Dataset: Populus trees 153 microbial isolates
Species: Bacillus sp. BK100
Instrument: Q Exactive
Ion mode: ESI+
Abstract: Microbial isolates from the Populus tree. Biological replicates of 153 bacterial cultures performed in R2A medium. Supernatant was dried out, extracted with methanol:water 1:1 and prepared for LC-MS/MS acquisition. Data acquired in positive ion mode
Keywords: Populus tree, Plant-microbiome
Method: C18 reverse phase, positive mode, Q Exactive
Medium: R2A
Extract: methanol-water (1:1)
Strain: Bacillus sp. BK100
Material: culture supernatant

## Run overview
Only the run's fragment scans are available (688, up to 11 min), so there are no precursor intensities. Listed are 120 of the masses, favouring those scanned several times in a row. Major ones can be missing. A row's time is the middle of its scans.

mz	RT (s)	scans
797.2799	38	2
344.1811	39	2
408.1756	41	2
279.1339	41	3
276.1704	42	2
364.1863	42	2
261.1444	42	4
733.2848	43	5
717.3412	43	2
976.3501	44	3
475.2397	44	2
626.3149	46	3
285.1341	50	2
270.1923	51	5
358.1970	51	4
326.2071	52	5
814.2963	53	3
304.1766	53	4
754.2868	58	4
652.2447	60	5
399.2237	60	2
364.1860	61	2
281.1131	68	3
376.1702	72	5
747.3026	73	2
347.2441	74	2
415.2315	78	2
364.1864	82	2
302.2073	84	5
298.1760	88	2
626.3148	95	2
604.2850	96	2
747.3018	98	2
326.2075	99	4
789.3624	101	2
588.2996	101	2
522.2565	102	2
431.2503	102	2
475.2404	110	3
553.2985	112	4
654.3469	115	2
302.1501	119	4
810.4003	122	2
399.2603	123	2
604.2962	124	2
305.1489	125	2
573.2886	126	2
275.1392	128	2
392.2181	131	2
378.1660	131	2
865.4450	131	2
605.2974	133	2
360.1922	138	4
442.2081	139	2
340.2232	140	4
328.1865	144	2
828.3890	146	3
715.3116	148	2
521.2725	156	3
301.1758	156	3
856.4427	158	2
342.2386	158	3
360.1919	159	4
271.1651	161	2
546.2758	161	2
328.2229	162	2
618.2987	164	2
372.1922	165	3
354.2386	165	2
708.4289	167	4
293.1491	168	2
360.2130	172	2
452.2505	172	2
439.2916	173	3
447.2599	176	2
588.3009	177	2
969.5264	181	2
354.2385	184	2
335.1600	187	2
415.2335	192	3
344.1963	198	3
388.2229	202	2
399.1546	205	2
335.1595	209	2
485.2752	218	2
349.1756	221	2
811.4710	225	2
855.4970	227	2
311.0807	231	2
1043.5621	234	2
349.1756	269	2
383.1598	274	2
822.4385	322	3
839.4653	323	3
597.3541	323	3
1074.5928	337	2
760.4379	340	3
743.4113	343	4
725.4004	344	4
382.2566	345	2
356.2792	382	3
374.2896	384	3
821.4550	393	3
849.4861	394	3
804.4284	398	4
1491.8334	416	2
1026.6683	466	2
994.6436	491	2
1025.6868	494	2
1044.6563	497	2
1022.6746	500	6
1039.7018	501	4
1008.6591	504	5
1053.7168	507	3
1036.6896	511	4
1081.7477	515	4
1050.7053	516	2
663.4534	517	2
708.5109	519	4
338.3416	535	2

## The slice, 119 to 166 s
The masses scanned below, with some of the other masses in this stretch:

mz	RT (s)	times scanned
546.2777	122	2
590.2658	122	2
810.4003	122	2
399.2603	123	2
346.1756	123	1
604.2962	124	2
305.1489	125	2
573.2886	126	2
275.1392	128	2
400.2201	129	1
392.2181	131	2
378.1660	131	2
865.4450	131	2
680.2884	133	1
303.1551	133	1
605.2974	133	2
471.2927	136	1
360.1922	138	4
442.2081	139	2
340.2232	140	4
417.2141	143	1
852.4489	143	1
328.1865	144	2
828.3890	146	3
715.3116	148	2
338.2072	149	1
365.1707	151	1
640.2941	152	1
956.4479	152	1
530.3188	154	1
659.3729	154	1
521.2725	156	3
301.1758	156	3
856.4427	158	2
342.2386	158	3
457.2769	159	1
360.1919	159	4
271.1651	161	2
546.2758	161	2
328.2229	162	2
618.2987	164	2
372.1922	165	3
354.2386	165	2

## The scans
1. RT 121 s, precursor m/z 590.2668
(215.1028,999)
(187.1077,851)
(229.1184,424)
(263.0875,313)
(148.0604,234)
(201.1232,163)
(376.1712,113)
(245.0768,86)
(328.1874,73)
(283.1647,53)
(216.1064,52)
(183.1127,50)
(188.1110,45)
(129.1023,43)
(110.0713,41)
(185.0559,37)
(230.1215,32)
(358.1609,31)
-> Ion C24H40N5O12+, likely [M+H]+ of C24H39N5O12; structure open. (p = 1.00).
Annotated peaks: 376.1712 C15H26N3O8+; 328.1874 C15H26N3O5+; 283.1647 C14H23N2O4+; 263.0875 C9H15N2O7+; 245.0768 C9H13N2O6+; 229.1184 C10H17N2O4+; 215.1028 C9H15N2O4+; 201.1232 C9H17N2O3+; 187.1077 C8H15N2O3+; 183.1127 C9H15N2O2+; 148.0604 C5H10NO4+; 129.1023 C6H13N2O+; 110.0713 C5H8N3+

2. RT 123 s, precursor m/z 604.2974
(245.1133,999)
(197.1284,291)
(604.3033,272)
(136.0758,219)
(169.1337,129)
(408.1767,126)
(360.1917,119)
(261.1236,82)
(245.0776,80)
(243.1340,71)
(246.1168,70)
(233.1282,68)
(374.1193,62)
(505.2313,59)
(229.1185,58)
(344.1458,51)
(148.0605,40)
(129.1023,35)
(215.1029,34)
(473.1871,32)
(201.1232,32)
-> Ion C29H42N5O9+, likely [M+H]+ of C29H41N5O9; structure open. (p = 0.98). Class: Polypeptides.
Possible structures for C29H41N5O9 [M+H]+ (probability): CC(C)C(N)C(=O)N1CCCC1C(=O)NC(Cc1ccc(O)cc1)C(=O)N1CCCC1C(=O)NC(CCC(=O)O)C(=O)O (in silico), p=0.22; something else, p=0.78
Annotated peaks: 604.3033 C29H42N5O9+ (precursor); 408.1767 C19H26N3O7+ (C10H16N2O2 lost); 374.1193 C14H20N3O9+; 360.1917 C19H26N3O4+; 344.1458 C14H22N3O7+; 261.1236 C14H17N2O3+; 245.1133 C10H17N2O5+; 245.0776 C9H13N2O6+; 243.1340 C11H19N2O4+; 233.1282 C13H17N2O2+; 229.1185 C10H17N2O4+; 197.1284 C10H17N2O2+; 169.1337 C9H17N2O+; 136.0758 C8H10NO+

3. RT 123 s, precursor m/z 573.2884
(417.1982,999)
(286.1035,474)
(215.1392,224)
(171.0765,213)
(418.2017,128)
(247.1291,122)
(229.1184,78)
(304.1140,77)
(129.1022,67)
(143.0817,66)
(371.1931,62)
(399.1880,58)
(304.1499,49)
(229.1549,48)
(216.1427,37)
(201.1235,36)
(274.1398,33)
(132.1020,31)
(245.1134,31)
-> Small ions: 171.0765 C7H11N2O3+, 143.0817 C6H11N2O2+, 129.1022 C6H13N2O+. No formula scored well. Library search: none.

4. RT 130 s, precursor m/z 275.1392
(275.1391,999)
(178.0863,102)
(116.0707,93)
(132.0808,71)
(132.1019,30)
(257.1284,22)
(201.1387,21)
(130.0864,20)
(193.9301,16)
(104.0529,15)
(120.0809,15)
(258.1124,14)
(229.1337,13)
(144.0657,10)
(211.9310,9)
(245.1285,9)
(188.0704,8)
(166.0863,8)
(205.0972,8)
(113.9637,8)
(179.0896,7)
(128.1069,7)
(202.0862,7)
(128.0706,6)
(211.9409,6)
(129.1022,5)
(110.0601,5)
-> The ion is C15H19N2O3+. (p = 0.99).
Annotated peaks: 275.1391 C15H19N2O3+ (precursor); 258.1124 C15H16NO3+ (NH3 lost); 257.1284 C15H17N2O2+ (H2O lost); 245.1285 C14H17N2O2+ (CH2O lost); 229.1337 C14H17N2O+ (CH2O2 lost); 205.0972 C11H13N2O2+ (C4H6O lost); 202.0862 C12H12NO2+ (C3H7NO lost); 201.1387 C13H17N2+ (C2H2O3 lost); 188.0704 C11H10NO2+ (C4H9NO lost); 178.0863 C10H12NO2+ (C5H7NO lost); 166.0863 C9H12NO2+ (C6H7NO lost); 144.0657 C6H10NO3+ (C9H9N lost); 132.1019 C6H14NO2+ (C9H5NO lost); 132.0808 C9H10N+ (C6H9NO3 lost); 130.0864 C6H12NO2+ (C9H7NO lost); 129.1022 C6H13N2O+ (C9H6O2 lost); 128.1069 C7H14NO+ (C8H5NO2 lost); 128.0706 C6H10NO2+ (C9H9NO lost); 120.0809 C8H10N+ (C7H9NO3 lost); 116.0707 C5H10NO2+ (C10H9NO lost); 110.0601 C6H8NO+ (C9H11NO2 lost)

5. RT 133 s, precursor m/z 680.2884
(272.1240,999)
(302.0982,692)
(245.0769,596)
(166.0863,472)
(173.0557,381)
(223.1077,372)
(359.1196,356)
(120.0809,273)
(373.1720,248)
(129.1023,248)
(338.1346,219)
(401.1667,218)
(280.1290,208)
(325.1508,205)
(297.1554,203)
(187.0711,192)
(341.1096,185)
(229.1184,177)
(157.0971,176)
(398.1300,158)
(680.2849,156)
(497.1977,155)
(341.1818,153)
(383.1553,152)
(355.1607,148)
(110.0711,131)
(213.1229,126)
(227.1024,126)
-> Tentative composition C32H43N5NaO10+. This ion alone may not settle the call. (p = 0.68).
Annotated peaks: 680.2849 C32H43N5NaO10+ (precursor); 401.1667 C16H25N4O8+; 373.1720 C15H25N4O7+; 341.1096 C13H17N4O7+; 338.1346 C15H20N3O6+; 302.0982 C11H16N3O7+; 280.1290 C13H18N3O4+; 272.1240 C11H18N3O5+; 245.0769 C9H13N2O6+; 229.1184 C10H17N2O4+; 227.1024 C10H15N2O4+; 223.1077 C11H15N2O3+; 213.1229 C10H17N2O3+; 187.0711 C7H11N2O4+; 173.0557 C6H9N2O4+; 166.0863 C9H12NO2+; 157.0971 C7H13N2O2+; 129.1023 C6H13N2O+; 120.0809 C8H10N+; 110.0711 C5H8N3+

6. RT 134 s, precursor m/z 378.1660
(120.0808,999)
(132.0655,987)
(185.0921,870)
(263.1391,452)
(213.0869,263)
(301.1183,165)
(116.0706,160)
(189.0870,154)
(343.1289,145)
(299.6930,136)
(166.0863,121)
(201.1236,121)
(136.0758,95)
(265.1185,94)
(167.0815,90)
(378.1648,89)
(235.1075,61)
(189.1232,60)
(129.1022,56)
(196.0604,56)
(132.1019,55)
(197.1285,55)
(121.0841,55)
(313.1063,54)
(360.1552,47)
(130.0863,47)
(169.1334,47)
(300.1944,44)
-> Ion C18H24N3O6+, likely [M+H]+ of C18H23N3O6; structure open. (p = 0.96). Class: Carboxylic acids and derivatives.
Annotated peaks: 378.1648 C18H24N3O6+ (precursor); 360.1552 C18H22N3O5+ (H2O lost); 343.1289 C18H19N2O5+ (H2O + NH3 lost); 301.1183 C16H17N2O4+ (C2H7NO2 lost); 265.1185 C13H17N2O4+ (C5H7NO2 lost); 263.1391 C14H19N2O3+ (C4H5NO3 lost); 235.1075 C12H15N2O3+ (C6H9NO3 lost); 213.0869 C9H13N2O4+ (C9H11NO2 lost); 201.1236 C9H17N2O3+ (C9H7NO3 lost); 197.1285 C10H17N2O2+ (C8H7NO4 lost); 196.0604 C9H10NO4+ (C9H14N2O2 lost); 189.1232 C8H17N2O3+ (C10H7NO3 lost); 189.0870 C7H13N2O4+ (C11H11NO2 lost); 185.0921 C8H13N2O3+ (C10H11NO3 lost); 169.1334 C9H17N2O+; 167.0815 C8H11N2O2+; 166.0863 C9H12NO2+; 136.0758 C8H10NO+; 132.1019 C6H14NO2+; 132.0655 C5H10NO3+; 130.0863 C6H12NO2+; 129.1022 C6H13N2O+; 120.0808 C8H10N+; 116.0706 C5H10NO2+

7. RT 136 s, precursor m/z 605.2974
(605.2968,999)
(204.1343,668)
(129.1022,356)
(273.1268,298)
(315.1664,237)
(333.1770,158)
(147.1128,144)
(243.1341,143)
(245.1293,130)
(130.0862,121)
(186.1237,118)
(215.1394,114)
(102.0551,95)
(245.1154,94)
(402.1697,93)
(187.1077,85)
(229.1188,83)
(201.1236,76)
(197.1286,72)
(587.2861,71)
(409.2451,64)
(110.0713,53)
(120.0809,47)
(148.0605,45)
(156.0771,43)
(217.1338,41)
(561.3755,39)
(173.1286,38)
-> Losses from the precursor: H2O to 587.2861. Small ions: 173.1286 C8H17N2O2+, 156.0771 C6H10N3O2+, 148.0605 C5H10NO4+, 147.1128 C6H15N2O2+, 130.0862 C6H12NO2+, 129.1022 C6H13N2O+, 120.0809 C8H10N+, 110.0713 C5H8N3+, 102.0551 C4H8NO2+. Tentative formulas, best first: C33H41N4O7+ 0.32. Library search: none.

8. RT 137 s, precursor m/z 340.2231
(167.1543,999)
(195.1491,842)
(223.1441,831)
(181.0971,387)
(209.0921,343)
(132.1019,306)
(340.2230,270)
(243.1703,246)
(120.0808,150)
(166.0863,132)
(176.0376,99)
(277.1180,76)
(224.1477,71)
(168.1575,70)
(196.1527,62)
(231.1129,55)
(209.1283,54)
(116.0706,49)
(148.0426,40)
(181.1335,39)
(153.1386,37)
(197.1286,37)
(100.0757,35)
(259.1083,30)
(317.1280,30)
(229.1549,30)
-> Ion C17H30N3O4+, likely [M+H]+ of C17H29N3O4; structure open. (p = 0.98).
Annotated peaks: 340.2230 C17H30N3O4+ (precursor); 243.1703 C12H23N2O3+ (C5H7NO lost); 223.1441 C12H19N2O2+ (C5H11NO2 lost); 209.1283 C11H17N2O2+ (C6H13NO2 lost); 209.0921 C10H13N2O3+ (C7H17NO lost); 195.1491 C11H19N2O+ (C6H11NO3 lost); 181.0971 C9H13N2O2+ (C8H17NO2 lost); 167.1543 C10H19N2+ (C7H11NO4 lost); 166.0863 C9H12NO2+ (C8H18N2O2 lost); 132.1019 C6H14NO2+; 120.0808 C8H10N+; 116.0706 C5H10NO2+

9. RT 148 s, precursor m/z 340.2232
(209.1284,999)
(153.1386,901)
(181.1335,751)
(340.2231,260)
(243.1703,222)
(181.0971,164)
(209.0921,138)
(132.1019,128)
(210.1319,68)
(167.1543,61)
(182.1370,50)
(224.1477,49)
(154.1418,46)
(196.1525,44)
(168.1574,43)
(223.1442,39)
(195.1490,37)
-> Ion C17H30N3O4+, likely [M+H]+ of C17H29N3O4; structure open. (p = 0.98).
Annotated peaks: 340.2231 C17H30N3O4+ (precursor); 243.1703 C12H23N2O3+ (C5H7NO lost); 209.1284 C11H17N2O2+ (C6H13NO2 lost); 209.0921 C10H13N2O3+ (C7H17NO lost); 181.1335 C10H17N2O+ (C7H13NO3 lost); 181.0971 C9H13N2O2+ (C8H17NO2 lost); 167.1543 C10H19N2+ (C7H11NO4 lost); 153.1386 C9H17N2+ (C8H13NO4 lost); 132.1019 C6H14NO2+

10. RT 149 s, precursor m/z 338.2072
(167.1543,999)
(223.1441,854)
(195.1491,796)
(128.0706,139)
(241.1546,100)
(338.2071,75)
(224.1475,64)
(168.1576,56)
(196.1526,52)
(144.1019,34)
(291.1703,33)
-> Ion C17H28N3O4+, likely [M+H]+ of C17H27N3O4; structure open. (p = 0.89). Class: Carboxylic acids and derivatives.
Annotated peaks: 338.2071 C17H28N3O4+ (precursor); 241.1546 C12H21N2O3+ (C5H7NO lost); 223.1441 C12H19N2O2+ (C5H9NO2 lost); 195.1491 C11H19N2O+ (C6H9NO3 lost); 167.1543 C10H19N2+ (C7H9NO4 lost); 128.0706 C6H10NO2+

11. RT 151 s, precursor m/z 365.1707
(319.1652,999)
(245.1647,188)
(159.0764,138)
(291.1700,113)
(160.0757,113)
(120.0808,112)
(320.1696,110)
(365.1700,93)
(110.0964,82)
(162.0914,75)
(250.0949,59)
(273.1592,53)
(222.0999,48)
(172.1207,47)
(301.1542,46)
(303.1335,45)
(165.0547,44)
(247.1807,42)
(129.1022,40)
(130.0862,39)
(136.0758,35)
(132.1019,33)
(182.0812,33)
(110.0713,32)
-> Tentative composition C18H25N2O6+. (p = 0.65).
Annotated peaks: 365.1700 C18H25N2O6+ (precursor); 319.1652 C17H23N2O4+ (CH2O2 lost); 303.1335 C16H19N2O4+ (C2H6O2 lost); 301.1542 C17H21N2O3+ (CH2O2 + H2O lost); 291.1700 C16H23N2O3+ (C2H2O3 lost); 273.1592 C16H21N2O2+ (C2H4O4 lost); 247.1807 C15H23N2O+ (C3H2O5 lost); 245.1647 C15H21N2O+ (C3H4O5 lost); 165.0547 C9H9O3+; 162.0914 C10H12NO+; 160.0757 C10H10NO+; 159.0764 C6H11N2O3+; 129.1022 C6H13N2O+; 120.0808 C8H10N+; 110.0964 C7H12N+

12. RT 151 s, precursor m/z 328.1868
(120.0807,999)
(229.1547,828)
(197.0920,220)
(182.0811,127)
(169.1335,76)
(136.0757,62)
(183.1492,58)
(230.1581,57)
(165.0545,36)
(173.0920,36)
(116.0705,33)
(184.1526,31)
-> Tentative composition C15H26N3O5+. This ion alone may not settle the call. (p = 0.80).
Annotated peaks: 229.1547 C11H21N2O3+ (C4H5NO2 lost); 197.0920 C9H13N2O3+ (C6H13NO2 lost); 183.1492 C10H19N2O+ (C5H7NO4 lost); 182.0811 C9H12NO3+ (C6H14N2O2 lost); 169.1335 C9H17N2O+ (C6H9NO4 lost); 136.0757 C8H10NO+ (C7H16N2O4 lost); 120.0807 C8H10N+

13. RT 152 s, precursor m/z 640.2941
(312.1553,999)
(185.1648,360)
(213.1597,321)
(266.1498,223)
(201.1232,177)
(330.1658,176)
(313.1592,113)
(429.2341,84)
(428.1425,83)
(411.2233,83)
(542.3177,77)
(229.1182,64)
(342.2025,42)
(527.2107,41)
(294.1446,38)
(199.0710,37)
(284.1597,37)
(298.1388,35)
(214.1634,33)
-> Ion C25H47N5O12P+, likely [M+H]+ of C25H46N5O12P; structure open. (p = 0.96).
Annotated peaks: 542.3177 C25H44N5O8+ (H3PO4 lost); 527.2107 C19H36N4O11P+ (C6H11NO lost); 428.1425 C14H27N3O10P+; 342.2025 C16H28N3O5+; 330.1658 C14H24N3O6+; 312.1553 C14H22N3O5+; 266.1498 C13H20N3O3+; 229.1182 C10H17N2O4+; 213.1597 C11H21N2O2+; 201.1232 C9H17N2O3+; 185.1648 C10H21N2O+

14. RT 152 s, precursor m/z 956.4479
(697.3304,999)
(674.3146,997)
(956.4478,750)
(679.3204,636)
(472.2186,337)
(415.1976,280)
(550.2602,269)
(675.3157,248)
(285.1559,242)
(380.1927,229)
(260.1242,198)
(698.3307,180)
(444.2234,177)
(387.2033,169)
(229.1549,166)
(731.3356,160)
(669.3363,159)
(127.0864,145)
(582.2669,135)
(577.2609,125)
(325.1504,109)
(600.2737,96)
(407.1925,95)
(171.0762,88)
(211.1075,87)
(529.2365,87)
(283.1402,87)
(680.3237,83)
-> Small ions: 171.0762 C7H11N2O3+, 127.0864 C6H11N2O+. No formula scored well. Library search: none.

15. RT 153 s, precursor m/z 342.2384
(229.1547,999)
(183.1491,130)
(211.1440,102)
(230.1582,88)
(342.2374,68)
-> diprotin A, CCC(C)C(N)C(=O)N1CCCC1C(=O)NC(C(=O)O)C(C)CC or a close isomer (C17H31N3O4, [M+H]+). (p = 0.97).
Possible structures for C17H31N3O4 [M+H]+ (probability): diprotin A, CCC(C)C(N)C(=O)N1CCCC1C(=O)NC(C(=O)O)C(C)CC, p=0.19; Leu-Pro-Ile, CCC(C)C(NC(=O)C1CCCN1C(=O)C(N)CC(C)C)C(=O)O, p=0.07; Ile-Pro-Leu, CCC(C)C(N)C(=O)N1CCCC1C(=O)NC(CC(C)C)C(=O)O, p=0.06; Leu-Pro-Leu, CC(C)CC(N)C(=O)N1CCCC1C(=O)NC(CC(C)C)C(=O)O, p=0.05; something else, p=0.63
Annotated peaks: 342.2374 C17H32N3O4+ (precursor); 229.1547 C11H21N2O3+ (C6H11NO lost); 211.1440 C11H19N2O2+ (C6H13NO2 lost); 183.1491 C10H19N2O+ (C7H13NO3 lost)

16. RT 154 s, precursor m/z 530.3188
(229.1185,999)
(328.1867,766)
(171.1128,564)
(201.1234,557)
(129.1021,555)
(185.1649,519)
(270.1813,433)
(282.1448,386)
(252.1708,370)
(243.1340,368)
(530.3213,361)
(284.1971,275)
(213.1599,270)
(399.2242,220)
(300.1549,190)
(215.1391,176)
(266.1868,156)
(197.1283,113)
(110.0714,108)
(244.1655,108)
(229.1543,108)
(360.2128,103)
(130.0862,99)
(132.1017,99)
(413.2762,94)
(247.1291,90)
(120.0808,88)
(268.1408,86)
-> Tentative composition C24H44N5O8+. (p = 0.87).
Annotated peaks: 530.3213 C24H44N5O8+ (precursor); 413.2762 C20H37N4O5+ (C4H7NO3 lost); 399.2242 C18H31N4O6+ (C6H13NO2 lost); 360.2128 C16H30N3O6+ (C8H14N2O2 lost); 328.1867 C15H26N3O5+; 300.1549 C13H22N3O5+; 284.1971 C14H26N3O3+; 282.1448 C13H20N3O4+; 270.1813 C13H24N3O3+; 268.1408 C11H18N5O3+; 266.1868 C14H24N3O2+; 252.1708 C13H22N3O2+; 247.1291 C10H19N2O5+; 244.1655 C11H22N3O3+; 243.1340 C11H19N2O4+; 229.1543 C11H21N2O3+; 229.1185 C10H17N2O4+; 215.1391 C10H19N2O3+; 213.1599 C11H21N2O2+; 201.1234 C9H17N2O3+; 197.1283 C10H17N2O2+; 185.1649 C10H21N2O+; 171.1128 C8H15N2O2+; 132.1017 C6H14NO2+; 130.0862 C6H12NO2+; 129.1021 C6H13N2O+; 120.0808 C8H10N+; 110.0714 C5H8N3+

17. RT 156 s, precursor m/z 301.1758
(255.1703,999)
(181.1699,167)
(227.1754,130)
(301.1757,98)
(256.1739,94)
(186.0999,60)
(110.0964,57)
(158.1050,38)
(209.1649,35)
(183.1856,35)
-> Ion C14H25N2O5+, likely [M+H]+ of C14H24N2O5; structure open. (p = 0.89).
Annotated peaks: 301.1757 C14H25N2O5+ (precursor); 255.1703 C13H23N2O3+ (CH2O2 lost); 227.1754 C12H23N2O2+ (C2H2O3 lost); 181.1699 C11H21N2+ (C3H4O5 lost); 110.0964 C7H12N+ (C7H13NO5 lost)

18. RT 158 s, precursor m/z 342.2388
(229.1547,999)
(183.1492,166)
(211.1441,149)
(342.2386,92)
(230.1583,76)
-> Neutral formula C17H31N3O4 ([M+H]+); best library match diprotin A, SMILES CCC(C)C(N)C(=O)N1CCCC1C(=O)NC(C(=O)O)C(C)CC. Regioisomers cannot be ruled out by MS2.
Annotated peaks: 342.2386 C17H32N3O4+ (precursor); 229.1547 C11H21N2O3+ (C6H11NO lost); 211.1441 C11H19N2O2+ (C6H13NO2 lost); 183.1492 C10H19N2O+ (C7H13NO3 lost)

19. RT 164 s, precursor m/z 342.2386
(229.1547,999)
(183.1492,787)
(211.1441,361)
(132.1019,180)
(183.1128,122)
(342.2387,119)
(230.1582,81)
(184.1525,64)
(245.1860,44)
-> diprotin A, CCC(C)C(N)C(=O)N1CCCC1C(=O)NC(C(=O)O)C(C)CC or a close isomer (C17H31N3O4, [M+H]+). (p = 0.95). Class: Carboxylic acids and derivatives.
Possible structures for C17H31N3O4 [M+H]+ (probability): diprotin A, CCC(C)C(N)C(=O)N1CCCC1C(=O)NC(C(=O)O)C(C)CC, p=0.19; Leu-Pro-Ile, CCC(C)C(NC(=O)C1CCCN1C(=O)C(N)CC(C)C)C(=O)O, p=0.07; Ile-Pro-Leu, CCC(C)C(N)C(=O)N1CCCC1C(=O)NC(CC(C)C)C(=O)O, p=0.06; Leu-Pro-Leu, CC(C)CC(N)C(=O)N1CCCC1C(=O)NC(CC(C)C)C(=O)O, p=0.05; something else, p=0.63
Annotated peaks: 342.2387 C17H32N3O4+ (precursor); 245.1860 C12H25N2O3+ (C5H7NO lost); 229.1547 C11H21N2O3+ (C6H11NO lost); 211.1441 C11H19N2O2+ (C6H13NO2 lost); 183.1492 C10H19N2O+ (C7H13NO3 lost); 183.1128 C9H15N2O2+ (C8H17NO2 lost); 132.1019 C6H14NO2+

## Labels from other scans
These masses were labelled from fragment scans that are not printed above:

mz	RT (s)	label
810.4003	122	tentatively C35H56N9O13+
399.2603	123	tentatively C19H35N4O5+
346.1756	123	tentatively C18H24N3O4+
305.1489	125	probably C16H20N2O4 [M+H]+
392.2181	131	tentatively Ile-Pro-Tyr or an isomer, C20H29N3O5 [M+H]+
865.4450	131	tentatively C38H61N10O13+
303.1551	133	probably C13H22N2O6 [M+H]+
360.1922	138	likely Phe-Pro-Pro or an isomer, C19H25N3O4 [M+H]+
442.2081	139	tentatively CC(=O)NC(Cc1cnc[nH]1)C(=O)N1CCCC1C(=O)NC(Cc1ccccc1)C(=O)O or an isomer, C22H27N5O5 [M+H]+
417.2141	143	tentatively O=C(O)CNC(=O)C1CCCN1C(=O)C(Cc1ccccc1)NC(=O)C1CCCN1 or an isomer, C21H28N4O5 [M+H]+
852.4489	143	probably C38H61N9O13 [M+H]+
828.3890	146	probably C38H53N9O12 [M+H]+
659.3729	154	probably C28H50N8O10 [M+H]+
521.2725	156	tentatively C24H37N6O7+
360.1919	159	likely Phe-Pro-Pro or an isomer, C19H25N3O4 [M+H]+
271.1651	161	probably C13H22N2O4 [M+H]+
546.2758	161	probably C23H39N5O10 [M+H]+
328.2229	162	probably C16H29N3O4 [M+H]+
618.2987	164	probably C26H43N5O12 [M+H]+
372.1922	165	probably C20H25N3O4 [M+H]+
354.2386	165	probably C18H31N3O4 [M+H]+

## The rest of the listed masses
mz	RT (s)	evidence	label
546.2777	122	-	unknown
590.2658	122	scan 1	probably C24H39N5O12 [M+H]+
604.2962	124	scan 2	probably C29H41N5O9 [M+H]+
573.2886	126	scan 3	unknown
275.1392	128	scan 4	C15H19N2O3+
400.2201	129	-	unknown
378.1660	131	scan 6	probably C18H23N3O6 [M+H]+
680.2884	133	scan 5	tentatively C32H43N5NaO10+
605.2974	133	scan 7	unknown
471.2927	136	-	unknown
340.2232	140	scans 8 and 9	probably C17H29N3O4 [M+H]+
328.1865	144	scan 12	tentatively C15H26N3O5+
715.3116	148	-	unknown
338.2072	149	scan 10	probably C17H27N3O4 [M+H]+
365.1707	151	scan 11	tentatively C18H25N2O6+
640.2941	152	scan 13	probably C25H46N5O12P [M+H]+
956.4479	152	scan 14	unknown
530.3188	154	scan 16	tentatively C24H44N5O8+
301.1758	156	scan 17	probably C14H24N2O5 [M+H]+
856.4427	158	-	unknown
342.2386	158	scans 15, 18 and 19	diprotin A or an isomer, C17H31N3O4 [M+H]+
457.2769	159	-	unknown